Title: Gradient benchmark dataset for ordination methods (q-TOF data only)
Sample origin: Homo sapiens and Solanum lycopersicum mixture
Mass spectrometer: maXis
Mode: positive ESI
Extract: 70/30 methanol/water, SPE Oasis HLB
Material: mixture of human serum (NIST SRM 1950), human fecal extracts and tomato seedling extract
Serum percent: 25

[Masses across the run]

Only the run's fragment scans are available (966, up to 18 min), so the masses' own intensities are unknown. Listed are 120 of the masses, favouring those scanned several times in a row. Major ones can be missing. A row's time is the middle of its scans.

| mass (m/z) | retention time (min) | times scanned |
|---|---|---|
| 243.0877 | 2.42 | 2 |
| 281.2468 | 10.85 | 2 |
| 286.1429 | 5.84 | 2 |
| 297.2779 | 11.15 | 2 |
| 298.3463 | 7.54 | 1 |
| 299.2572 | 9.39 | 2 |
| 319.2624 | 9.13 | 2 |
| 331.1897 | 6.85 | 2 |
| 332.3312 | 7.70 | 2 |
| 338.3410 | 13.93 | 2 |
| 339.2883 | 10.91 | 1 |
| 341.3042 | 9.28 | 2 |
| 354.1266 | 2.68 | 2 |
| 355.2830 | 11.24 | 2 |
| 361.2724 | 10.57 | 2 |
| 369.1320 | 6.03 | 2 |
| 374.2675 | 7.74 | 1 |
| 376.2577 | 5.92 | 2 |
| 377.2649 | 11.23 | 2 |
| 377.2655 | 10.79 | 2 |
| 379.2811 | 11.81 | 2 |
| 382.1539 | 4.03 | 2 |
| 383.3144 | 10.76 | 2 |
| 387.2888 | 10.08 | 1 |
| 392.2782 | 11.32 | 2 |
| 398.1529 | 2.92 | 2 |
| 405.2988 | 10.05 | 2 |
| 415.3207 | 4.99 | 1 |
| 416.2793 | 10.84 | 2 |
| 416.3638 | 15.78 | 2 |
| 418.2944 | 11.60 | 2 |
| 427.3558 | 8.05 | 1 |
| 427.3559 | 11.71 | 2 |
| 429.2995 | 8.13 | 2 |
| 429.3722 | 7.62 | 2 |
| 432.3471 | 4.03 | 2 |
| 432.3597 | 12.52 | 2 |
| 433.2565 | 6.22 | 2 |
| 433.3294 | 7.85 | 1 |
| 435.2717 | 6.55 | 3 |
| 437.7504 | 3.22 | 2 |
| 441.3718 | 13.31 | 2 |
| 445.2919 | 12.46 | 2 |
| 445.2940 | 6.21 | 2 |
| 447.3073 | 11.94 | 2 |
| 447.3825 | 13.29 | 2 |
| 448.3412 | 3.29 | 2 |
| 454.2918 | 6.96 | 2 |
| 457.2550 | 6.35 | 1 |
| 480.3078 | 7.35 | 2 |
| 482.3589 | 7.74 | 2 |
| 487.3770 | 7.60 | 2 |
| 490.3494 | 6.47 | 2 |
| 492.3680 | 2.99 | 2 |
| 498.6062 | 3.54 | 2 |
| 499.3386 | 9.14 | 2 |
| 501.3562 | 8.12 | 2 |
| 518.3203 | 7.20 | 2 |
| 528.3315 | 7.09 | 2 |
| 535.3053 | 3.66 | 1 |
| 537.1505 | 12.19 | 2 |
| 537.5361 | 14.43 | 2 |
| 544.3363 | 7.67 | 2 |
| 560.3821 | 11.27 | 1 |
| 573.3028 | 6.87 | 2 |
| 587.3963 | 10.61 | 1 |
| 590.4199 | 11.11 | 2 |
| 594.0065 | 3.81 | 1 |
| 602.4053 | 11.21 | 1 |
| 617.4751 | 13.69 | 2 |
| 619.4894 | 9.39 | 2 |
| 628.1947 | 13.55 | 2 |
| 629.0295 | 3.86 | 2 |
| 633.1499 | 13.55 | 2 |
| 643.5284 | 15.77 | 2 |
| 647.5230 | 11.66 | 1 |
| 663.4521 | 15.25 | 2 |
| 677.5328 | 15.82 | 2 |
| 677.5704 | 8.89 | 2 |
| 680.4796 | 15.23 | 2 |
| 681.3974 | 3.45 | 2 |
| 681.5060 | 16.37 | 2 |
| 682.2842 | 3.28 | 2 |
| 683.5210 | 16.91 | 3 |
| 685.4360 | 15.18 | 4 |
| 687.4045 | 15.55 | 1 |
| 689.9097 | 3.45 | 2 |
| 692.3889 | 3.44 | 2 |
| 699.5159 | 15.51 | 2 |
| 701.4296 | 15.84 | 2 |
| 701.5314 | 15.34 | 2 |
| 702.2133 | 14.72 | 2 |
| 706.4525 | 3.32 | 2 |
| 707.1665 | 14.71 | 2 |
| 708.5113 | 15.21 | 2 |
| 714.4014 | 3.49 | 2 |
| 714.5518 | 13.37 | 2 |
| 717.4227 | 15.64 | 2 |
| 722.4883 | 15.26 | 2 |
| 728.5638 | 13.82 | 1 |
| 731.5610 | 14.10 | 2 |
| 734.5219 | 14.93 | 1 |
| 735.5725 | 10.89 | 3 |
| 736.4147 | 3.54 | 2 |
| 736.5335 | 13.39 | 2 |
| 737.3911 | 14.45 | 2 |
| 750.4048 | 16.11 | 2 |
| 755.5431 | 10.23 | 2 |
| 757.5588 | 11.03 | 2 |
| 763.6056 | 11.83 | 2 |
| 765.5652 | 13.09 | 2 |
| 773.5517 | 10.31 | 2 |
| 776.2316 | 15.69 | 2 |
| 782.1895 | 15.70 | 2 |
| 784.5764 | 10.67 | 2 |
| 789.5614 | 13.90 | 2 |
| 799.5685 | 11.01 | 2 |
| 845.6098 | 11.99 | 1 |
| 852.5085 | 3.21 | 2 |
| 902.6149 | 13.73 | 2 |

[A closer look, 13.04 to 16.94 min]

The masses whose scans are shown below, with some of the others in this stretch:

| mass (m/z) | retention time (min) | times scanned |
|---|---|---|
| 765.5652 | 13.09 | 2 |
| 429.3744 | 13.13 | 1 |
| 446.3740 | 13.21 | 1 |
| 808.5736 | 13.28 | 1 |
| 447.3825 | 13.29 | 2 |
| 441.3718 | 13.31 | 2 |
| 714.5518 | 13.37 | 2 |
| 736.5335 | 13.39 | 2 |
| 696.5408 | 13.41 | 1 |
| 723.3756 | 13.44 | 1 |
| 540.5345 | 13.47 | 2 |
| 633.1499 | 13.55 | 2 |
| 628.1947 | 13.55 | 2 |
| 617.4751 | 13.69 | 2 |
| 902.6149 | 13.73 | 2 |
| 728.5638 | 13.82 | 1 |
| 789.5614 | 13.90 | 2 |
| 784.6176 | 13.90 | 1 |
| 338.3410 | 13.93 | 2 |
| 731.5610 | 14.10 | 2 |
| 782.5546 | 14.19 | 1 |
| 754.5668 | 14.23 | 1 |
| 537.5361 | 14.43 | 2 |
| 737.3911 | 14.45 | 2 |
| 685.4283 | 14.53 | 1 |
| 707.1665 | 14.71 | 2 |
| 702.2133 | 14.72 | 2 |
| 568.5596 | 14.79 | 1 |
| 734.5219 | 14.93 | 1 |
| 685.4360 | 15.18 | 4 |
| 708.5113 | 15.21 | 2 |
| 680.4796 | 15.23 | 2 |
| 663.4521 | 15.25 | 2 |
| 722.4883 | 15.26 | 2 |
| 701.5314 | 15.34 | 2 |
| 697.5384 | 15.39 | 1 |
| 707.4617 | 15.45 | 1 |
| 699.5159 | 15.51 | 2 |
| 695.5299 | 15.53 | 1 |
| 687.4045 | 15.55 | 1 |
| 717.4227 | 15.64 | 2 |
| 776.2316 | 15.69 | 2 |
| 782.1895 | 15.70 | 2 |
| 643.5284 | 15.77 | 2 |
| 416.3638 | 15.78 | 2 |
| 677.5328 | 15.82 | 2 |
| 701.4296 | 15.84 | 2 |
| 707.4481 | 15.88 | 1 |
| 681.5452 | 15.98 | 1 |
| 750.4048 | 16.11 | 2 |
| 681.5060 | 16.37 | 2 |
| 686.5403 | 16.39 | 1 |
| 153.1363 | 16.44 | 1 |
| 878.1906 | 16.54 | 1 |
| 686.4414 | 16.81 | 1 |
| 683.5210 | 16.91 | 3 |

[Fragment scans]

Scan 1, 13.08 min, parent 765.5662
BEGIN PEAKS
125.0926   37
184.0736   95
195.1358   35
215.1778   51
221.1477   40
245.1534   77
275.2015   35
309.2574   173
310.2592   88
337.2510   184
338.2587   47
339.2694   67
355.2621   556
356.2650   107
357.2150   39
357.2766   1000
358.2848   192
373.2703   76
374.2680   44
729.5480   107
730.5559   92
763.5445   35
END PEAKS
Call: Best ion formula, uncertain: C48H77O7+. Confidence 0.51.
Peak formulas, by exact mass: 245.1534: C16H21O2+; 309.2574: C23H33+; 337.2510: C24H33O+; 355.2621: C24H35O2+; 357.2766: C24H37O2+; 358.2848: C24H38O2+•
Ranked candidates for C48H76O7 [M+H]+: CC(CCC(=O)OC1CCC2(C)C(CCC3C2CC(O)C2(C)C(C(C)CCC(=O)O)CCC32)C1)C1CCC2C3CCC4CC(O)CCC4(C)C3CC(=O)C12C (16%); not listed (84%)

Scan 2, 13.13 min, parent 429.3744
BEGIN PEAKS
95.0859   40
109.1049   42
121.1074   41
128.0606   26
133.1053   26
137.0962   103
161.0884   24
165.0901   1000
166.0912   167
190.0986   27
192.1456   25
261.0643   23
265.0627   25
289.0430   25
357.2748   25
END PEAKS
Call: Best ion formula, uncertain: C29H49O2+. A better scan would help confirm this. Confidence 0.72.
Peak formulas, by exact mass: 137.0962: C9H13O+; 165.0901: C10H13O2+

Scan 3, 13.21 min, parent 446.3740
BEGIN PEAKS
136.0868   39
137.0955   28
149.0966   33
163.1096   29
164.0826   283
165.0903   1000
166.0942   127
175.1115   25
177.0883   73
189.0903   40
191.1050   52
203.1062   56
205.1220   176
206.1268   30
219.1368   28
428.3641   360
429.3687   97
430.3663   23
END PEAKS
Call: Best formula C27H47N3O2 as [M+H]+; not identified further.
Peak formulas, by exact mass: 164.0826: C10H12O2+•; 165.0903: C10H13O2+; 203.1062: C13H15O2+; 205.1220: C13H17O2+; 428.3641: C27H46N3O+ (loss of H2O)

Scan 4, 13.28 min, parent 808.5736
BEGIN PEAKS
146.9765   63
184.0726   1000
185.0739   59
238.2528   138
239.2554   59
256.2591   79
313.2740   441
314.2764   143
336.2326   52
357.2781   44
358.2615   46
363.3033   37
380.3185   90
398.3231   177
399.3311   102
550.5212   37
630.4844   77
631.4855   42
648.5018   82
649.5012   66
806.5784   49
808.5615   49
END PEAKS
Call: Best ion formula, uncertain: C42H83NO11P+. Confidence 0.59.
Peak formulas, by exact mass: 184.0726: C5H15NO4P+; 238.2528: C16H32N+; 313.2740: C19H37O3+; 336.2326: C23H30NO+; 357.2781: C24H37O2+; 630.4844: C35H69NO6P+; 631.4855: C39H68O4P+; 649.5012: C39H69O7+; 808.5615: C42H83NO11P+ (precursor)

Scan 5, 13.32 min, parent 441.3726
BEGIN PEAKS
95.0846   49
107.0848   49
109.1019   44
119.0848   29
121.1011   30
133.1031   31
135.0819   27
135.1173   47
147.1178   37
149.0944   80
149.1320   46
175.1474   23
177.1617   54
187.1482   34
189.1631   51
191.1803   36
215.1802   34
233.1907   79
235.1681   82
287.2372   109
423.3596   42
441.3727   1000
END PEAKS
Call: [M+H]+ of C30H48O2, probably 11-oxo-alpha-amyrin, CC1CCC2(C)CCC3(C)C(=CC(=O)C4C5(C)CCC(O)C(C)(C)C5CCC43C)C2C1C. Confidence 0.70.
Peak formulas, by exact mass: 95.0846: C7H11+; 107.0848: C8H11+; 119.0848: C9H11+; 121.1011: C9H13+; 135.1173: C10H15+; 149.1320: C11H17+; 175.1474: C13H19+; 187.1482: C14H19+; 189.1631: C14H21+; 235.1681: C15H23O2+; 287.2372: C20H31O+; 423.3596: C30H47O+ (loss of H2O); 441.3727: C30H49O2+ (precursor)
Ranked candidates for C30H48O2 [M+H]+: 11-oxo-alpha-amyrin, CC1CCC2(C)CCC3(C)C(=CC(=O)C4C5(C)CCC(O)C(C)(C)C5CCC43C)C2C1C (70%); 11-oxo-beta-amyrin, CC1(C)CCC2(C)CCC3(C)C(=CC(=O)C4C5(C)CCC(O)C(C)(C)C5CCC43C)C2C1 (16%); not listed (14%)

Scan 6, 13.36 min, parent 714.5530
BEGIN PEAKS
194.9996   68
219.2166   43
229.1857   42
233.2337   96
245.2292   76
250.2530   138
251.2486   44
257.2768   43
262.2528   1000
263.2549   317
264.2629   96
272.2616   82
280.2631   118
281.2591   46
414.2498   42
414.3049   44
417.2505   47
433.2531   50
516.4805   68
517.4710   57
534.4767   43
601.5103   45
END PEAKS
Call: A weak lead: HexCer 34:2;O3, C40H75NO9, [M+H]+. A better scan would help confirm this. Confidence 0.88.
Peak formulas, by exact mass: 250.2530: C17H32N+; 262.2528: C18H32N+; 280.2631: C18H34NO+

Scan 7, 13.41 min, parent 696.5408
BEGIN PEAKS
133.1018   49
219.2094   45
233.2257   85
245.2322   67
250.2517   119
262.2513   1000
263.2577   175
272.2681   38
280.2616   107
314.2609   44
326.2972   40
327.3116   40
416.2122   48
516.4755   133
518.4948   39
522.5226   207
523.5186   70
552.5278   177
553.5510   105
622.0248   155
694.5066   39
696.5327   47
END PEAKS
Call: Elutes with scan 6, and together they fit one molecule, C40H75NO9, as [M+H]+ there and [M+H-H2O]+ here. So this ion is probably C40H74NO8+.
Peak formulas, by exact mass: 219.2094: C16H27+; 233.2257: C17H29+; 250.2517: C17H32N+; 262.2513: C18H32N+; 280.2616: C18H34NO+; 516.4755: C34H62NO2+; 522.5226: C34H68NO2+; 696.5327: C40H74NO8+ (precursor)

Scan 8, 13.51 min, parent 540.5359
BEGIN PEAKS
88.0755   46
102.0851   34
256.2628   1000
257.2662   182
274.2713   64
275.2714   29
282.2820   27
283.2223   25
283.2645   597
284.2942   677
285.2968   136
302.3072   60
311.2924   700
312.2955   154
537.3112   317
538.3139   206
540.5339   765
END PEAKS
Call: Best ion formula, uncertain: C34H70NO3+. A better scan would help confirm this. Confidence 0.88.
Peak formulas, by exact mass: 88.0755: C4H10NO+; 256.2628: C16H34NO+; 284.2942: C18H38NO+; 311.2924: C20H39O2+; 540.5339: C34H70NO3+ (precursor)

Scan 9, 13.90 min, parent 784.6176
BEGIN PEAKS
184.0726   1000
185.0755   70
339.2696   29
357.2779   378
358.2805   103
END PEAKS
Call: Level 4: C45H87NO7P+.
Peak formulas, by exact mass: 184.0726: C5H15NO4P+; 357.2779: C24H37O2+

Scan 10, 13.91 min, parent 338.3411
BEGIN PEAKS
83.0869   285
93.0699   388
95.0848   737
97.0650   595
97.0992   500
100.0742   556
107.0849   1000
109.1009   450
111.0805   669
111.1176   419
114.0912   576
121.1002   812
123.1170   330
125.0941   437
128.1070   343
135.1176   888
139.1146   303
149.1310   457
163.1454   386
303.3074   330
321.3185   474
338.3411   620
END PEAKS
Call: Ion C22H44NO+, likely [M+H]+ of C22H43NO; structure open. Confidence 0.97.
Peak formulas, by exact mass: 93.0699: C7H9+; 95.0848: C7H11+; 97.0650: C6H9O+; 107.0849: C8H11+; 109.1009: C8H13+; 111.0805: C7H11O+; 114.0912: C6H12NO+; 121.1002: C9H13+; 123.1170: C9H15+; 128.1070: C7H14NO+; 338.3411: C22H44NO+ (precursor)

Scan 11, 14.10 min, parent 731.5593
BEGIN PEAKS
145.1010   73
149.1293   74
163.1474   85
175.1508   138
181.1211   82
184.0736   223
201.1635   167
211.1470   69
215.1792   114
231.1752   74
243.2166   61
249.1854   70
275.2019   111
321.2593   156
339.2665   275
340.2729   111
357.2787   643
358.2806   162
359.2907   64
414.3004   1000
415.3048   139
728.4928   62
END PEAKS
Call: Low-mass fragments fit 163.1474 C12H19+, 145.1010 C11H13+.

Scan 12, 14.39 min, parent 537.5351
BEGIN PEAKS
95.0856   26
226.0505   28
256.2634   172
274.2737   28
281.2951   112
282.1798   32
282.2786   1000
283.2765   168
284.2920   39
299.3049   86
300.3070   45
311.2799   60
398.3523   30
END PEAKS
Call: [M+H]+ of C34H68N2O2; a weak lead is N-[2-(hexadecanoylamino)ethyl]hexadecanamide, CCCCCCCCCCCCCCCC(=O)NCCNC(=O)CCCCCCCCCCCCCCC or something close to it. Confidence 0.50.
Peak formulas, by exact mass: 256.2634: C16H34NO+; 281.2951: C18H37N2+; 282.2786: C18H36NO+; 299.3049: C18H39N2O+
Ranked candidates for C34H68N2O2 [M+H]+: N-[2-(hexadecanoylamino)ethyl]hexadecanamide, CCCCCCCCCCCCCCCC(=O)NCCNC(=O)CCCCCCCCCCCCCCC (39%); not listed (61%)

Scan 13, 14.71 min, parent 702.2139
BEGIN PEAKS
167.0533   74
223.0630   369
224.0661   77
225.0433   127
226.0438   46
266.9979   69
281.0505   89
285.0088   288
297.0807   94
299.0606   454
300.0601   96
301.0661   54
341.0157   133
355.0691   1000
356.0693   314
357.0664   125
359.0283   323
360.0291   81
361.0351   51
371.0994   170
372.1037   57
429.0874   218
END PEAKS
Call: Reads as siloxane background ion. Confidence 0.95.

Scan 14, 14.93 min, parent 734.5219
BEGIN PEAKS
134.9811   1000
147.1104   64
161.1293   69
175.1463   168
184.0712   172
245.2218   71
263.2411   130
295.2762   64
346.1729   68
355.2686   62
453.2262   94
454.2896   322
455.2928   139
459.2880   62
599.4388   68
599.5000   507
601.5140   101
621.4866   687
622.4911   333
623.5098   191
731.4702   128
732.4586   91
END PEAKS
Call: No annotation.

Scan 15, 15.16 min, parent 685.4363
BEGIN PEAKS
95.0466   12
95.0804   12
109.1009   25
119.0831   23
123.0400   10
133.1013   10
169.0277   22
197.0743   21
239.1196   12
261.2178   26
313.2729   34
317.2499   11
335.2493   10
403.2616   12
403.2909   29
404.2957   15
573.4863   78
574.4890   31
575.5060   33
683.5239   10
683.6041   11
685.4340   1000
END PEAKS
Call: Best ion formula, uncertain: C42H63NaO4P+. This ion alone may not settle the call.

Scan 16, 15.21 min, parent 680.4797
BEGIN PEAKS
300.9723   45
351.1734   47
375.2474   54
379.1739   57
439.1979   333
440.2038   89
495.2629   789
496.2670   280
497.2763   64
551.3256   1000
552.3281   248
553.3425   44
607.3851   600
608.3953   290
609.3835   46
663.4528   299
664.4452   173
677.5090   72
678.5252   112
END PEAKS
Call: [M+NH4]+ of C42H63O4P, probably Tris(2,4-di-tert-butylphenyl)phosphate, CC(C)(C)c1ccc(OP(=O)(Oc2ccc(C(C)(C)C)cc2C(C)(C)C)Oc2ccc(C(C)(C)C)cc2C(C)(C)C)c(C(C)(C)C)c1. Confidence 0.83. Class: Organic phosphoric acids and derivatives.
Peak formulas, by exact mass: 351.1734: C26H23O+; 495.2629: C30H40O4P+; 551.3256: C34H48O4P+; 553.3425: C34H50O4P+; 608.3953: C38H57O4P+•; 663.4528: C42H64O4P+ (loss of NH3); 664.4452: C41H63NO4P+ (loss of CH4)
Ranked candidates for C42H63O4P [M+NH4]+: Tris(2,4-di-tert-butylphenyl)phosphate, CC(C)(C)c1ccc(OP(=O)(Oc2ccc(C(C)(C)C)cc2C(C)(C)C)Oc2ccc(C(C)(C)C)cc2C(C)(C)C)c(C(C)(C)C)c1 (83%); not listed (17%)

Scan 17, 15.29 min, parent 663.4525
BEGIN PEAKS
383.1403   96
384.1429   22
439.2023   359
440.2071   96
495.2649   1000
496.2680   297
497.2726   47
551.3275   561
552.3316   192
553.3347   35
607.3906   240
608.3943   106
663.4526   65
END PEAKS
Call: Appears at about the same time as scan 16, and the two masses fit one molecule, C42H63O4P, as [M+NH4]+ there and [M+H]+ here. [M+H]+ of Tris(2,4-di-tert-butylphenyl)phosphate (C42H63O4P); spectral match. CC(C)(C)c1ccc(OP(=O)(Oc2ccc(C(C)(C)C)cc2C(C)(C)C)Oc2ccc(C(C)(C)C)cc2C(C)(C)C)c(C(C)(C)C)c1.
Peak formulas, by exact mass: 383.1403: C22H24O4P+; 439.2023: C26H32O4P+; 495.2649: C30H40O4P+; 551.3275: C34H48O4P+; 607.3906: C38H56O4P+ (loss of C4H8); 663.4526: C42H64O4P+ (precursor)

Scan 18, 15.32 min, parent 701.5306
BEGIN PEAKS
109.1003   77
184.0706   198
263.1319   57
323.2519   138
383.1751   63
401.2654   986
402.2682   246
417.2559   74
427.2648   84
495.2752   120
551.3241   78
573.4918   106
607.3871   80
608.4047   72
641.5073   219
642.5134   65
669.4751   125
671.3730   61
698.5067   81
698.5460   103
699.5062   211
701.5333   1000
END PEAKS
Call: Neutral losses: C2H4O2 to 641.5073. Low-mass fragments fit 109.1003 C8H13+.

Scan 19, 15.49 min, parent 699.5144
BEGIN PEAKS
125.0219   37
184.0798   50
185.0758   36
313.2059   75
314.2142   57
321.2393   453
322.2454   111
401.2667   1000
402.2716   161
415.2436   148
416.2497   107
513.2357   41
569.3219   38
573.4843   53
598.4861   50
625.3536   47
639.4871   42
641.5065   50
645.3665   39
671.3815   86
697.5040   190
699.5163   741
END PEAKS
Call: Best ion formula, uncertain: C41H72NaO7+. A better scan would help confirm this. Confidence 0.77.
Peak formulas, by exact mass: 321.2393: C18H34NaO3+; 415.2436: C23H36NaO5+; 699.5163: C41H72NaO7+ (precursor)

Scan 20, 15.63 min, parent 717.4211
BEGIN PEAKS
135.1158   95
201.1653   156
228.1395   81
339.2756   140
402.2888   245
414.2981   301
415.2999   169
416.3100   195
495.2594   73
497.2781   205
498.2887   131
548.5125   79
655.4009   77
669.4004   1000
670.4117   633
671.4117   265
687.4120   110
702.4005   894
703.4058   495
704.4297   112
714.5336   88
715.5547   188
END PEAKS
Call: Neutral losses: CH2O to 687.4120. Low-mass fragments fit 135.1158 C10H15+.

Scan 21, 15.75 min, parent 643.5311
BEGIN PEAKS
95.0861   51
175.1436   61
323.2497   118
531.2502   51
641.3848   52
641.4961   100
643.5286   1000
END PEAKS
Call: Best ion formula, uncertain: C41H71O5+. A better scan would help confirm this.

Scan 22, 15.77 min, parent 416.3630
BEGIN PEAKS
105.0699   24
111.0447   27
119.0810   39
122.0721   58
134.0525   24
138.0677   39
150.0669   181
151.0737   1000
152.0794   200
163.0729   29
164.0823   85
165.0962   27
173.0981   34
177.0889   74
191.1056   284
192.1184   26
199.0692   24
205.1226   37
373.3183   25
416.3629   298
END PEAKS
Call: Candidate ion formulas, none certain: C26H46N3O+ 0.12.

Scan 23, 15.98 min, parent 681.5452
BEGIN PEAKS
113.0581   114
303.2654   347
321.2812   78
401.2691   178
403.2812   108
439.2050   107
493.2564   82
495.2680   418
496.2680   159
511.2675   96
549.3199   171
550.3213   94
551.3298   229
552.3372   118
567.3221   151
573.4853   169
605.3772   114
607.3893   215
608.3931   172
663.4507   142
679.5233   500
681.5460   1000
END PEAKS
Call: No annotation.

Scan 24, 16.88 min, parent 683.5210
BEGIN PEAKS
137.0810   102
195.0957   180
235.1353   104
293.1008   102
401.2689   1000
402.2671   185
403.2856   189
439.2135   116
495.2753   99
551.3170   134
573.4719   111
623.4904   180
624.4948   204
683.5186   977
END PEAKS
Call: Best ion formula, uncertain: C41H72NaO6+. A better scan would help confirm this.

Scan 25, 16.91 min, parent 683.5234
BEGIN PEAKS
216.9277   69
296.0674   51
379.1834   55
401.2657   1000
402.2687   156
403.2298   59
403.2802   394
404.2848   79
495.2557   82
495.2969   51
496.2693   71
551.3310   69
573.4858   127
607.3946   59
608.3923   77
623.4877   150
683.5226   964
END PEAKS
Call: Ion C41H72NaO6+, likely [M+Na]+ of C41H72O6; structure open. A better scan would help confirm this. Confidence 0.75.
Peak formulas, by exact mass: 403.2802: C23H40NaO4+; 683.5226: C41H72NaO6+ (precursor)

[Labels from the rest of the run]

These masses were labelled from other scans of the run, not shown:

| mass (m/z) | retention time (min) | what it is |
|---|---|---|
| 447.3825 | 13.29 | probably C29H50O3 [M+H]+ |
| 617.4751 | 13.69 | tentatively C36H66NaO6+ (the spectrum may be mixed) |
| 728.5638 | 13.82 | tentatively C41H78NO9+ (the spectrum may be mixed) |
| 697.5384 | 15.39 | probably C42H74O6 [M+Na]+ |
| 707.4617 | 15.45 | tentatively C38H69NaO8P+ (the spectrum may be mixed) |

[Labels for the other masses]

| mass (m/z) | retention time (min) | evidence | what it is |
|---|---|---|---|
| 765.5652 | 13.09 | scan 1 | tentatively C48H77O7+ |
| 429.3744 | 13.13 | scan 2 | tentatively C29H49O2+ |
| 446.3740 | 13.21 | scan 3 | probably C27H47N3O2 [M+H]+ |
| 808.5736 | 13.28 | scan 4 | tentatively C42H83NO11P+ |
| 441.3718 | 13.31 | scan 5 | likely 11-oxo-alpha-amyrin, C30H48O2 [M+H]+ |
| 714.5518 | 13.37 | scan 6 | tentatively HexCer 34:2;O3, C40H75NO9 [M+H]+ |
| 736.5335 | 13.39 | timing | probably [M+Na]+ of the molecule that gives 714.5518 (tentatively HexCer 34:2;O3) |
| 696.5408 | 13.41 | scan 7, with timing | probably [M+H-H2O]+ of the molecule that gives 714.5518 (tentatively HexCer 34:2;O3) |
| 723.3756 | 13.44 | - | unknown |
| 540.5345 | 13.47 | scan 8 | tentatively C34H70NO3+ |
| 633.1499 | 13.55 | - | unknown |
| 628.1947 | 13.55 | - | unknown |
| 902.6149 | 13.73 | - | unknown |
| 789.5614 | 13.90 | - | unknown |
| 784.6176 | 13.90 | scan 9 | C45H87NO7P+ |
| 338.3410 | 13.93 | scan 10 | probably C22H43NO [M+H]+ |
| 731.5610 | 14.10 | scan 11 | unknown |
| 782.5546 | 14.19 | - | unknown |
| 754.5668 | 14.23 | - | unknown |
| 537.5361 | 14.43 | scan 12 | tentatively N-[2-(hexadecanoylamino)ethyl]hexadecanamide or an isomer, C34H68N2O2 [M+H]+, usually a lab contaminant |
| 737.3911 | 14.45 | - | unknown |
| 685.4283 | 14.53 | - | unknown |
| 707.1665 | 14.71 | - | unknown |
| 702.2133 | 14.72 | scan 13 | probably a siloxane background ion |
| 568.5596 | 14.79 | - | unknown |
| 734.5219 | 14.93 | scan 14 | unknown |
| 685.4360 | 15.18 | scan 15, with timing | probably [M+Na]+ of the molecule that gives 663.4521 (putatively Tris(2,4-di-tert-butylphenyl)phosphate), usually a lab contaminant |
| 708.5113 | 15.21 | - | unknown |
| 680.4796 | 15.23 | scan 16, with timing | probably [M+NH4]+ of the molecule that gives 663.4521 (putatively Tris(2,4-di-tert-butylphenyl)phosphate), usually a lab contaminant |
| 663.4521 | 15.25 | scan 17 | putatively Tris(2,4-di-tert-butylphenyl)phosphate, C42H63O4P [M+H]+, usually a lab contaminant |
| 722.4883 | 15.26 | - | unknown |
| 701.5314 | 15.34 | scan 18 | unknown |
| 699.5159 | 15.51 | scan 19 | tentatively C41H72NaO7+ |
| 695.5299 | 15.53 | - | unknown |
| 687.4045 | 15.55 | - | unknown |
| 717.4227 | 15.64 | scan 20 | unknown |
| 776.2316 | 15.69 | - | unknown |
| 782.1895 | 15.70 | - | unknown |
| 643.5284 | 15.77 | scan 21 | tentatively C41H71O5+ |
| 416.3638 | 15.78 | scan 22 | unknown |
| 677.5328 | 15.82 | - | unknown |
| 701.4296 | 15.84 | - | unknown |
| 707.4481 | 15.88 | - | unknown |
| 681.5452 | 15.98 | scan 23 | unknown |
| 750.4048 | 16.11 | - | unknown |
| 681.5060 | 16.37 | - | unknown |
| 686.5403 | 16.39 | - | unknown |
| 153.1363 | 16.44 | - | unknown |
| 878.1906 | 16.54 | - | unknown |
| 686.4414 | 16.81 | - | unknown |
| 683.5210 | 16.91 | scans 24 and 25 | probably C41H72O6 [M+Na]+ |

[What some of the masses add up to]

- At 13.37 min, 3 masses probably come from one molecule, tentatively HexCer 34:2;O3 (C40H75NO9): 714.5518 [M+H]+, 736.5335 [M+Na]+ and 696.5408 [M+H-H2O]+.
- At 15.25 min, 3 masses probably come from one molecule, putatively Tris(2,4-di-tert-butylphenyl)phosphate (C42H63O4P), usually a lab contaminant: 663.4521 [M+H]+, 685.4360 [M+Na]+ and 680.4796 [M+NH4]+.